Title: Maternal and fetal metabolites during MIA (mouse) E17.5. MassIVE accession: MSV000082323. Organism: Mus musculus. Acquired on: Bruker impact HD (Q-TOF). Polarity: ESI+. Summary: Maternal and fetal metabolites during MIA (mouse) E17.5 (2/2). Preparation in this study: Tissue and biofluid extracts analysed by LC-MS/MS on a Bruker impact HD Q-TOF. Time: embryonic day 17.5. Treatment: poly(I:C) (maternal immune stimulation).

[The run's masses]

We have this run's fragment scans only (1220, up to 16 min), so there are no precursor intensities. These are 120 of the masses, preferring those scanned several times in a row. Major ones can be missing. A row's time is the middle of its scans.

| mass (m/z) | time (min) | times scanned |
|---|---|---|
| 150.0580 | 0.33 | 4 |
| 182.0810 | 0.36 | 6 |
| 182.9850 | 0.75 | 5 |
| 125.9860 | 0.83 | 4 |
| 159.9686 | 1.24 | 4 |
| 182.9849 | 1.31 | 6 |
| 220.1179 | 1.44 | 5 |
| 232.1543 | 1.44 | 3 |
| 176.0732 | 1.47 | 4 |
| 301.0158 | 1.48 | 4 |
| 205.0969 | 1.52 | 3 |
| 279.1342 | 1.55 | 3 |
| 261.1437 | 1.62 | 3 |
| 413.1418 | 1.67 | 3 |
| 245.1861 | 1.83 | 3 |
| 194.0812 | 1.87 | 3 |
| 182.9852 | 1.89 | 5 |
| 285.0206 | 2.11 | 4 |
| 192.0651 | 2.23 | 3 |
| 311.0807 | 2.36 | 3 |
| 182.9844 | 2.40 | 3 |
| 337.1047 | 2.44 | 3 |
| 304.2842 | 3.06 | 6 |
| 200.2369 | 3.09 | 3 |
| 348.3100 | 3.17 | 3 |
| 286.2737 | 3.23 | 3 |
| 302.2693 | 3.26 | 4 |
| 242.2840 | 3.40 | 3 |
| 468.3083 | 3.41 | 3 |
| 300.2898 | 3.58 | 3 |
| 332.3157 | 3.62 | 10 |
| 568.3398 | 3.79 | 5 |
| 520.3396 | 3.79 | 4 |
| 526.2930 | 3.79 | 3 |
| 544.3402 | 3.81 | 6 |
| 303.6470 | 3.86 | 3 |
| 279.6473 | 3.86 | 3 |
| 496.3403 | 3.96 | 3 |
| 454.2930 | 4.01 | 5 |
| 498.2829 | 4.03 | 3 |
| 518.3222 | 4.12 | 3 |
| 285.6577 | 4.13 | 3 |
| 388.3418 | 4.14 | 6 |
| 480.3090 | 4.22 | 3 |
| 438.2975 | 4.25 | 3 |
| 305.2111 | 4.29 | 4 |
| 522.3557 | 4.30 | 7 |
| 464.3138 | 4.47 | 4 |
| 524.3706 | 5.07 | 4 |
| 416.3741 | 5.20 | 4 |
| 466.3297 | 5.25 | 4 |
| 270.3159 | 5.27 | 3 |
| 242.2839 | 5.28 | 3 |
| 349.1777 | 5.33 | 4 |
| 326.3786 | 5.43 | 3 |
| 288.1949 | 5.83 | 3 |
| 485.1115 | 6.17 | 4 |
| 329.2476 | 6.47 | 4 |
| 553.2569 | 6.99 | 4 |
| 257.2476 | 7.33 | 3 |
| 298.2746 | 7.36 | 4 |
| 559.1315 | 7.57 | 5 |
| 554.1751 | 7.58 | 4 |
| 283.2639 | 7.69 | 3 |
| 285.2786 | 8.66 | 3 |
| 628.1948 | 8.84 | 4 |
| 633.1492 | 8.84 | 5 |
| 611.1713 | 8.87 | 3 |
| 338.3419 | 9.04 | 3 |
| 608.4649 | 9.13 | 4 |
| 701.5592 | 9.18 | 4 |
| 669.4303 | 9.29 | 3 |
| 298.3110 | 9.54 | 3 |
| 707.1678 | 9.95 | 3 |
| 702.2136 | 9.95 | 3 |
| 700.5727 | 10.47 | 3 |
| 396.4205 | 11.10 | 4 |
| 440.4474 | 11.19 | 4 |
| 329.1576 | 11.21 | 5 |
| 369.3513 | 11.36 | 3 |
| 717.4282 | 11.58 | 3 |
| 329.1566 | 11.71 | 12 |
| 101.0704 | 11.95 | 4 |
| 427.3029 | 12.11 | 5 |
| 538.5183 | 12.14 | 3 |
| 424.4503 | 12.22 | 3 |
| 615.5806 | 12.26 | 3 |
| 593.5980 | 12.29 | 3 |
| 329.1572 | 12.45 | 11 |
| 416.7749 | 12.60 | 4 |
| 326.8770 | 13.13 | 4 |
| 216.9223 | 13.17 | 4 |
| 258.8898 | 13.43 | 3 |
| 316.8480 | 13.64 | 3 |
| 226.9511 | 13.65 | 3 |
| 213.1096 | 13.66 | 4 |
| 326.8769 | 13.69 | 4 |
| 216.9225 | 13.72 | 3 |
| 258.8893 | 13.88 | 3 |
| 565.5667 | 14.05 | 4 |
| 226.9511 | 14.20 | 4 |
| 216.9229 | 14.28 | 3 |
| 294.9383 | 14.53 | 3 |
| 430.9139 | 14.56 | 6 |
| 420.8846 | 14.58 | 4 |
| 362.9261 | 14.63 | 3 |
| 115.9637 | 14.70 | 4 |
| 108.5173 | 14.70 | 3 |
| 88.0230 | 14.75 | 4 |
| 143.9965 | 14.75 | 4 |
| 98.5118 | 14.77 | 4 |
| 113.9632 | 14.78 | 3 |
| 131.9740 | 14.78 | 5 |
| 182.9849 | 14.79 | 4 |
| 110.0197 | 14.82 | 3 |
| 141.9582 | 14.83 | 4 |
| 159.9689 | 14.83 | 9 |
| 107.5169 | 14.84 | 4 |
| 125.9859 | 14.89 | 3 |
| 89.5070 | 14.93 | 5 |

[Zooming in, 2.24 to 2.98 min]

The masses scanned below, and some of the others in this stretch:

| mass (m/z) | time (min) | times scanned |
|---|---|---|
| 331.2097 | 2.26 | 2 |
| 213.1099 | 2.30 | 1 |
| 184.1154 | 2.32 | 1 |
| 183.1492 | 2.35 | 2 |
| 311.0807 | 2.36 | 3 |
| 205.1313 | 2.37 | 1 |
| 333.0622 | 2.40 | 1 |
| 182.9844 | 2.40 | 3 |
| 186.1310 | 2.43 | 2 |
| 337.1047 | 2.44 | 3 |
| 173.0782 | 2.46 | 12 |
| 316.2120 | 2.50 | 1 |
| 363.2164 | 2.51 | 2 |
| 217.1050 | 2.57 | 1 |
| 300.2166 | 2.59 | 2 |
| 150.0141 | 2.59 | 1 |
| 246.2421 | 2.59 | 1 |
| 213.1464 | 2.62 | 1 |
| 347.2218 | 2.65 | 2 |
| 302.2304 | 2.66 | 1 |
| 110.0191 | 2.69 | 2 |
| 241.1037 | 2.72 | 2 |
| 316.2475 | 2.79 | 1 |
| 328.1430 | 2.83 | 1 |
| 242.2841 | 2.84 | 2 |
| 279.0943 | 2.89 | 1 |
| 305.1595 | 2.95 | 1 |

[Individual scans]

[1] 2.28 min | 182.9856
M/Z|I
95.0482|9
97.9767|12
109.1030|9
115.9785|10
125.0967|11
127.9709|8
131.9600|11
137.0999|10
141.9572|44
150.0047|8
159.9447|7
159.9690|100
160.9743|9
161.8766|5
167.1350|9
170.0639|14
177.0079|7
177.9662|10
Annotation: Reads as inorganic or metal-containing ion. A better scan would help confirm this. (p = 0.76)

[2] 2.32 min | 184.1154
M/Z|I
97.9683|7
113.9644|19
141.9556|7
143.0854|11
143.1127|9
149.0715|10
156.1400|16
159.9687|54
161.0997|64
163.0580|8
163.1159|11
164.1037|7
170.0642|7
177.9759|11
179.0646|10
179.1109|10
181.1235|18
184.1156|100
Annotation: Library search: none. Formula: undetermined.

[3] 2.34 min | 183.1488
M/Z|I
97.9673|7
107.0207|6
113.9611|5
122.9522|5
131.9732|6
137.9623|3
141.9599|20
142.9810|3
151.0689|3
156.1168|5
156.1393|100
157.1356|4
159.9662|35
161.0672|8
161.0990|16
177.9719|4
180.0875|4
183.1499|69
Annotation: Ion C10H19N2O+, likely [M+H]+ of C10H18N2O; structure open. A better scan would help confirm this. (p = 0.91).
Peaks:
m/z 156.1393 C9H18NO+ (HCN lost)
m/z 183.1499 precursor

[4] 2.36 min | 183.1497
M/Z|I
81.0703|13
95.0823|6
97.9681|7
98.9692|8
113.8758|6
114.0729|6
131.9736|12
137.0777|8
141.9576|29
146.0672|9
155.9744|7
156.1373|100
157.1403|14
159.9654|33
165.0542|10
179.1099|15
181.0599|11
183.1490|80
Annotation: The ion is C10H19N2O+. A better scan would help confirm this.

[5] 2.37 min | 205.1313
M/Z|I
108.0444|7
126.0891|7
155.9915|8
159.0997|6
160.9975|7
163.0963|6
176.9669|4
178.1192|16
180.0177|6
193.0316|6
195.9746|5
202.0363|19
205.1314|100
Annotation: Comes out with scan 3, and together they fit one molecule, C10H18N2O, as [M+H]+ there and [M+Na]+ here. That would make the ion C10H18N2NaO+.

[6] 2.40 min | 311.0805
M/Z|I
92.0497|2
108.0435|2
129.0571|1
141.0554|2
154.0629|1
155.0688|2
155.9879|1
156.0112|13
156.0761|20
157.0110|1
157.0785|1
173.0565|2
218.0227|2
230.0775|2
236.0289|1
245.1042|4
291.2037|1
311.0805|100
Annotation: [M+H]+ of C12H14N4O4S: Sulfadimethoxine, COc1cc(NS(=O)(=O)c2ccc(N)cc2)nc(OC)n1, or an isomer much like it. (p = 0.98). Likely class: Benzene and substituted derivatives.
Chance of each structure for C12H14N4O4S [M+H]+:
0.39 Sulfadimethoxine, COc1cc(NS(=O)(=O)c2ccc(N)cc2)nc(OC)n1
0.09 sulphamoprine, COc1cc(OC)nc(NS(=O)(=O)c2ccc(N)cc2)n1
0.05 Sulfadoxine, COc1ncnc(NS(=O)(=O)c2ccc(N)cc2)c1OC
0.47 none of these
Peaks:
m/z 92.0497 C6H6N+
m/z 108.0435 C6H6NO+
m/z 141.0554 C7H9O3+
m/z 156.0112 C6H6NO2S+
m/z 156.0761 C6H10N3O2+
m/z 173.0565 C6H9N2O4+
m/z 218.0227 C6H8N3O4S+ (C6H7N lost)
m/z 245.1042 C12H13N4O2+ (H2O2S lost)
m/z 311.0805 precursor

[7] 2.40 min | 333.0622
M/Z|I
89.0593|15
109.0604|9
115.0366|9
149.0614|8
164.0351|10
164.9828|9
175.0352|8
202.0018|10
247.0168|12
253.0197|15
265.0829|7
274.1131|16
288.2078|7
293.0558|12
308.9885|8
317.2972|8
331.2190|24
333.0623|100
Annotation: Appears at about the same time as scan 6, and together they fit one molecule, C12H14N4O4S, as [M+H]+ there and [M+Na]+ here. So this ion is probably C12H14N4NaO4S+.

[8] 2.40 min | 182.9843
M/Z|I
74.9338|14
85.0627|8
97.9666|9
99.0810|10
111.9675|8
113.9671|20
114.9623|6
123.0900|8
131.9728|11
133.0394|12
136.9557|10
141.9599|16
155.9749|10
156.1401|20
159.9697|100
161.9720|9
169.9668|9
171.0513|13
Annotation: Reads as inorganic or metal-containing ion. (p = 0.80)

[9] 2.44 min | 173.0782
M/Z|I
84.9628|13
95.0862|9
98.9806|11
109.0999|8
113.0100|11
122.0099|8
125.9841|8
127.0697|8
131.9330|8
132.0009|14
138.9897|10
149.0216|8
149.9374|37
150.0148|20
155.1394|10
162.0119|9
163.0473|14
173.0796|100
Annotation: Best ion formula, uncertain: C6H14NaO4+. The call may need more than this one scan. Some main peaks are unassigned, so the spectrum may be mixed.

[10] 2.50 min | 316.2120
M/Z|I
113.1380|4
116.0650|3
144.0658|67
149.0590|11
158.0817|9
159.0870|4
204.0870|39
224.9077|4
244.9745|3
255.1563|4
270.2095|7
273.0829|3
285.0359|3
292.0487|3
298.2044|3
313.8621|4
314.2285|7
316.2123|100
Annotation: Ion C16H30NO5+, likely [M+H]+ of C16H29NO5; structure open. (p = 0.79).
Peaks:
m/z 144.0658 C6H10NO3+
m/z 149.0590 C9H9O2+
m/z 158.0817 C7H12NO3+
m/z 204.0870 C8H14NO5+
m/z 316.2123 precursor

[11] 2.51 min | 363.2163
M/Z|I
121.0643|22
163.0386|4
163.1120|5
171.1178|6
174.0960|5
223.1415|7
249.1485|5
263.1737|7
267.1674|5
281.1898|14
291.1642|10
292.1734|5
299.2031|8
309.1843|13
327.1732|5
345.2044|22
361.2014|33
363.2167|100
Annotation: Ion C21H31O5+, likely [M+H]+ of C21H30O5; structure open.

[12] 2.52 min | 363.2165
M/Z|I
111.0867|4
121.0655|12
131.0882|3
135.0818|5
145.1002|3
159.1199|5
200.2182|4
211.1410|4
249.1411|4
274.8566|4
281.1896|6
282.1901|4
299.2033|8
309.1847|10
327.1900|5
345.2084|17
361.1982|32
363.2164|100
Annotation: Ion C21H31O5+, likely [M+H]+ of C21H30O5; structure open.

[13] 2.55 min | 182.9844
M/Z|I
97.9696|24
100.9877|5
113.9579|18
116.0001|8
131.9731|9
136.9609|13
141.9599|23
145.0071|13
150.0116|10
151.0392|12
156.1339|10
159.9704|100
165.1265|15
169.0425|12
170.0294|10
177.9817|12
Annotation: Reads as inorganic or metal-containing ion. A better scan would help confirm this. (p = 0.78)

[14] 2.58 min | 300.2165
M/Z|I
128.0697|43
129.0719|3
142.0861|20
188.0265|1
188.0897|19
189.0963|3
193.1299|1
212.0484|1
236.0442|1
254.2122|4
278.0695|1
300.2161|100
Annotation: Best ion formula, uncertain: C16H30NO4+. A better scan would help confirm this. (p = 0.77).
Peaks:
m/z 128.0697 C6H10NO2+
m/z 142.0861 C7H12NO2+
m/z 254.2122 C15H28NO2+ (CH2O2 lost)
m/z 300.2161 precursor

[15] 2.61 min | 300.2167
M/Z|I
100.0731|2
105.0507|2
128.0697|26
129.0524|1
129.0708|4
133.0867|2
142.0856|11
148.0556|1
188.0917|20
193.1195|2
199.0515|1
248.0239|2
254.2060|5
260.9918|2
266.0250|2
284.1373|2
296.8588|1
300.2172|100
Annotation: Best ion formula, uncertain: C16H30NO4+. A better scan would help confirm this. (p = 0.69).
Peaks:
m/z 128.0697 C6H10NO2+
m/z 142.0856 C7H12NO2+
m/z 188.0917 C8H14NO4+
m/z 300.2172 precursor

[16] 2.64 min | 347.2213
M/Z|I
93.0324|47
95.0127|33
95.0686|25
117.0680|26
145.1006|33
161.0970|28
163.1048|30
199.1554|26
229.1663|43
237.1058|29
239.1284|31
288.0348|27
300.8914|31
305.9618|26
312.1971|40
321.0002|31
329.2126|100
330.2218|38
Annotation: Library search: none. Formula: undetermined. Small ions: 95.0127 C5H3O2+.

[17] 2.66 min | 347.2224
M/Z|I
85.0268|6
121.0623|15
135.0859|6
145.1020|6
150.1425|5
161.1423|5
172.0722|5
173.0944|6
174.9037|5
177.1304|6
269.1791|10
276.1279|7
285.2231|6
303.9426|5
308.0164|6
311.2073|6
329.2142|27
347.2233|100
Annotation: The ion is C21H31O4+.

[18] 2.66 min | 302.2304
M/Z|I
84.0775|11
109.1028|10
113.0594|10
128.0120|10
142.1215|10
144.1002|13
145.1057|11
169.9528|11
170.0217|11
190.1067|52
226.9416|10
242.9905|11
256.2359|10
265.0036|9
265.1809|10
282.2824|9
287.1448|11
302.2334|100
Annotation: Best ion formula, uncertain: C16H32NO4+. A better scan would help confirm this.

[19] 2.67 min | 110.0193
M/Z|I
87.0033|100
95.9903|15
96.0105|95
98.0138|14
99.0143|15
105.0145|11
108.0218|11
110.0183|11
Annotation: Reads as inorganic or metal-containing ion. A better scan would help confirm this. (p = 0.78)

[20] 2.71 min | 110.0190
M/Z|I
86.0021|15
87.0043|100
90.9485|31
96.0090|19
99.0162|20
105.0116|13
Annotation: Reads as inorganic or metal-containing ion. A better scan would help confirm this. (p = 0.79)

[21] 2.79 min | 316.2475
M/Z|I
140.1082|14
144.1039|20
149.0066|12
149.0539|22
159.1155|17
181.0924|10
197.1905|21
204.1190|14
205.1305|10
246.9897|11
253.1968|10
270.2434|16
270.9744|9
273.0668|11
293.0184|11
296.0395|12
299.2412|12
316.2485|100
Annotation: The ion is C17H34NO4+. A better scan would help confirm this.

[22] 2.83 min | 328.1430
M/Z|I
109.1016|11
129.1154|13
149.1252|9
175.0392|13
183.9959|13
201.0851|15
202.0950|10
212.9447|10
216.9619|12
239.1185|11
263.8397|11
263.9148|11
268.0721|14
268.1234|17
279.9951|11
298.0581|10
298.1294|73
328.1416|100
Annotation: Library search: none. Formula: undetermined. Losses from the precursor: C2H4O2 to 268.1234. Small ions: 109.1016 C8H13+.

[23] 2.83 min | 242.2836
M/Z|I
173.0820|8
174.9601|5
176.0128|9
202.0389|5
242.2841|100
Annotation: Best ion formula, uncertain: C16H36N+.

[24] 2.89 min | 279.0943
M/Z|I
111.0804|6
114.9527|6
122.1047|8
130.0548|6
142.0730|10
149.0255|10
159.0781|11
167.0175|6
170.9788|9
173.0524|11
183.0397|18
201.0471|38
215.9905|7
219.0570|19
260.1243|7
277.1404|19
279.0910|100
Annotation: Tentatively Triphenylphosphine oxide, O=P(c1ccccc1)(c1ccccc1)c1ccccc1 (C18H15OP, [M+H]+).

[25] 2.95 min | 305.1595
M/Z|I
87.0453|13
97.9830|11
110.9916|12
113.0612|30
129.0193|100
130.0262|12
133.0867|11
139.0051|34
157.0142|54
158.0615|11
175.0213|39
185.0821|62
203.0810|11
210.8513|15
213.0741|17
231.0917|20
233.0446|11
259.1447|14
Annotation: Best ion formula, uncertain: C14H25O7+. (p = 0.82).
Chance of each structure for C14H24O7 [M+H]+:
0.19 5-butoxy-3-butoxycarbonyl-3-hydroxy-5-oxopentanoic acid, CCCCOC(=O)CC(O)(CC(=O)O)C(=O)OCCCC
0.81 none of these
Peaks:
m/z 87.0453 C4H7O2+
m/z 129.0193 C5H5O4+
m/z 133.0867 C6H13O3+
m/z 157.0142 C6H5O5+
m/z 185.0821 C9H13O4+

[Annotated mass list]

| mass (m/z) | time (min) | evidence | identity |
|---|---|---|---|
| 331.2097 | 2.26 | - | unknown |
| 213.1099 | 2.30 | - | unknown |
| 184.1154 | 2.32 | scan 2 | unknown |
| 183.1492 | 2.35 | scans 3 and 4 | probably C10H18N2O [M+H]+ |
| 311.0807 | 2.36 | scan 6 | Sulfadimethoxine or an isomer, C12H14N4O4S [M+H]+, often an added standard |
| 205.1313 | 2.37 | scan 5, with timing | probably [M+Na]+ of the molecule that gives 183.1492 (C10H18N2O) |
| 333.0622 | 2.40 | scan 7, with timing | probably [M+Na]+ of the molecule that gives 311.0807 (Sulfadimethoxine or an isomer), often an added standard |
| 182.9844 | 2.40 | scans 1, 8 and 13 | probably an inorganic or metal-containing ion |
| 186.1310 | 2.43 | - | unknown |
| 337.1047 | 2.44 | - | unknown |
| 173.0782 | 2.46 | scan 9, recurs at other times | tentatively C6H14NaO4+ (the spectrum may be mixed) (perhaps background, or a peak's tail) |
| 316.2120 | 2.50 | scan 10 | probably C16H29NO5 [M+H]+ |
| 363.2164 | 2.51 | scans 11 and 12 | probably C21H30O5 [M+H]+ |
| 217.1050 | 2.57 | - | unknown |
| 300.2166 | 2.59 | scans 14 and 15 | tentatively C16H30NO4+ |
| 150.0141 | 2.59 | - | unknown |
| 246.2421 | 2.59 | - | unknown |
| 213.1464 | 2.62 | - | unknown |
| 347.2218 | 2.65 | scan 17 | probably C21H31O4+ |
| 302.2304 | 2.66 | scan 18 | tentatively C16H32NO4+ |
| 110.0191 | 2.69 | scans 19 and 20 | probably an inorganic or metal-containing ion |
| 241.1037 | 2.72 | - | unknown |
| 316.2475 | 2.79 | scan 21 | probably C17H34NO4+ |
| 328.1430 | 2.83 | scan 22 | unknown |
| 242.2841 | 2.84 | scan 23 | tentatively C16H36N+ |
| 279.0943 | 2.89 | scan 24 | tentatively Triphenylphosphine oxide, C18H15OP [M+H]+, usually a lab contaminant |
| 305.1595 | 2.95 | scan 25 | tentatively C14H25O7+ |

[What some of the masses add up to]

- At 2.35 min, 2 masses probably come from one molecule, C10H18N2O: 183.1492 [M+H]+ and 205.1313 [M+Na]+.
- At 2.36 min, 2 masses probably come from one molecule, Sulfadimethoxine or an isomer (C12H14N4O4S), often an added standard: 311.0807 [M+H]+ and 333.0622 [M+Na]+.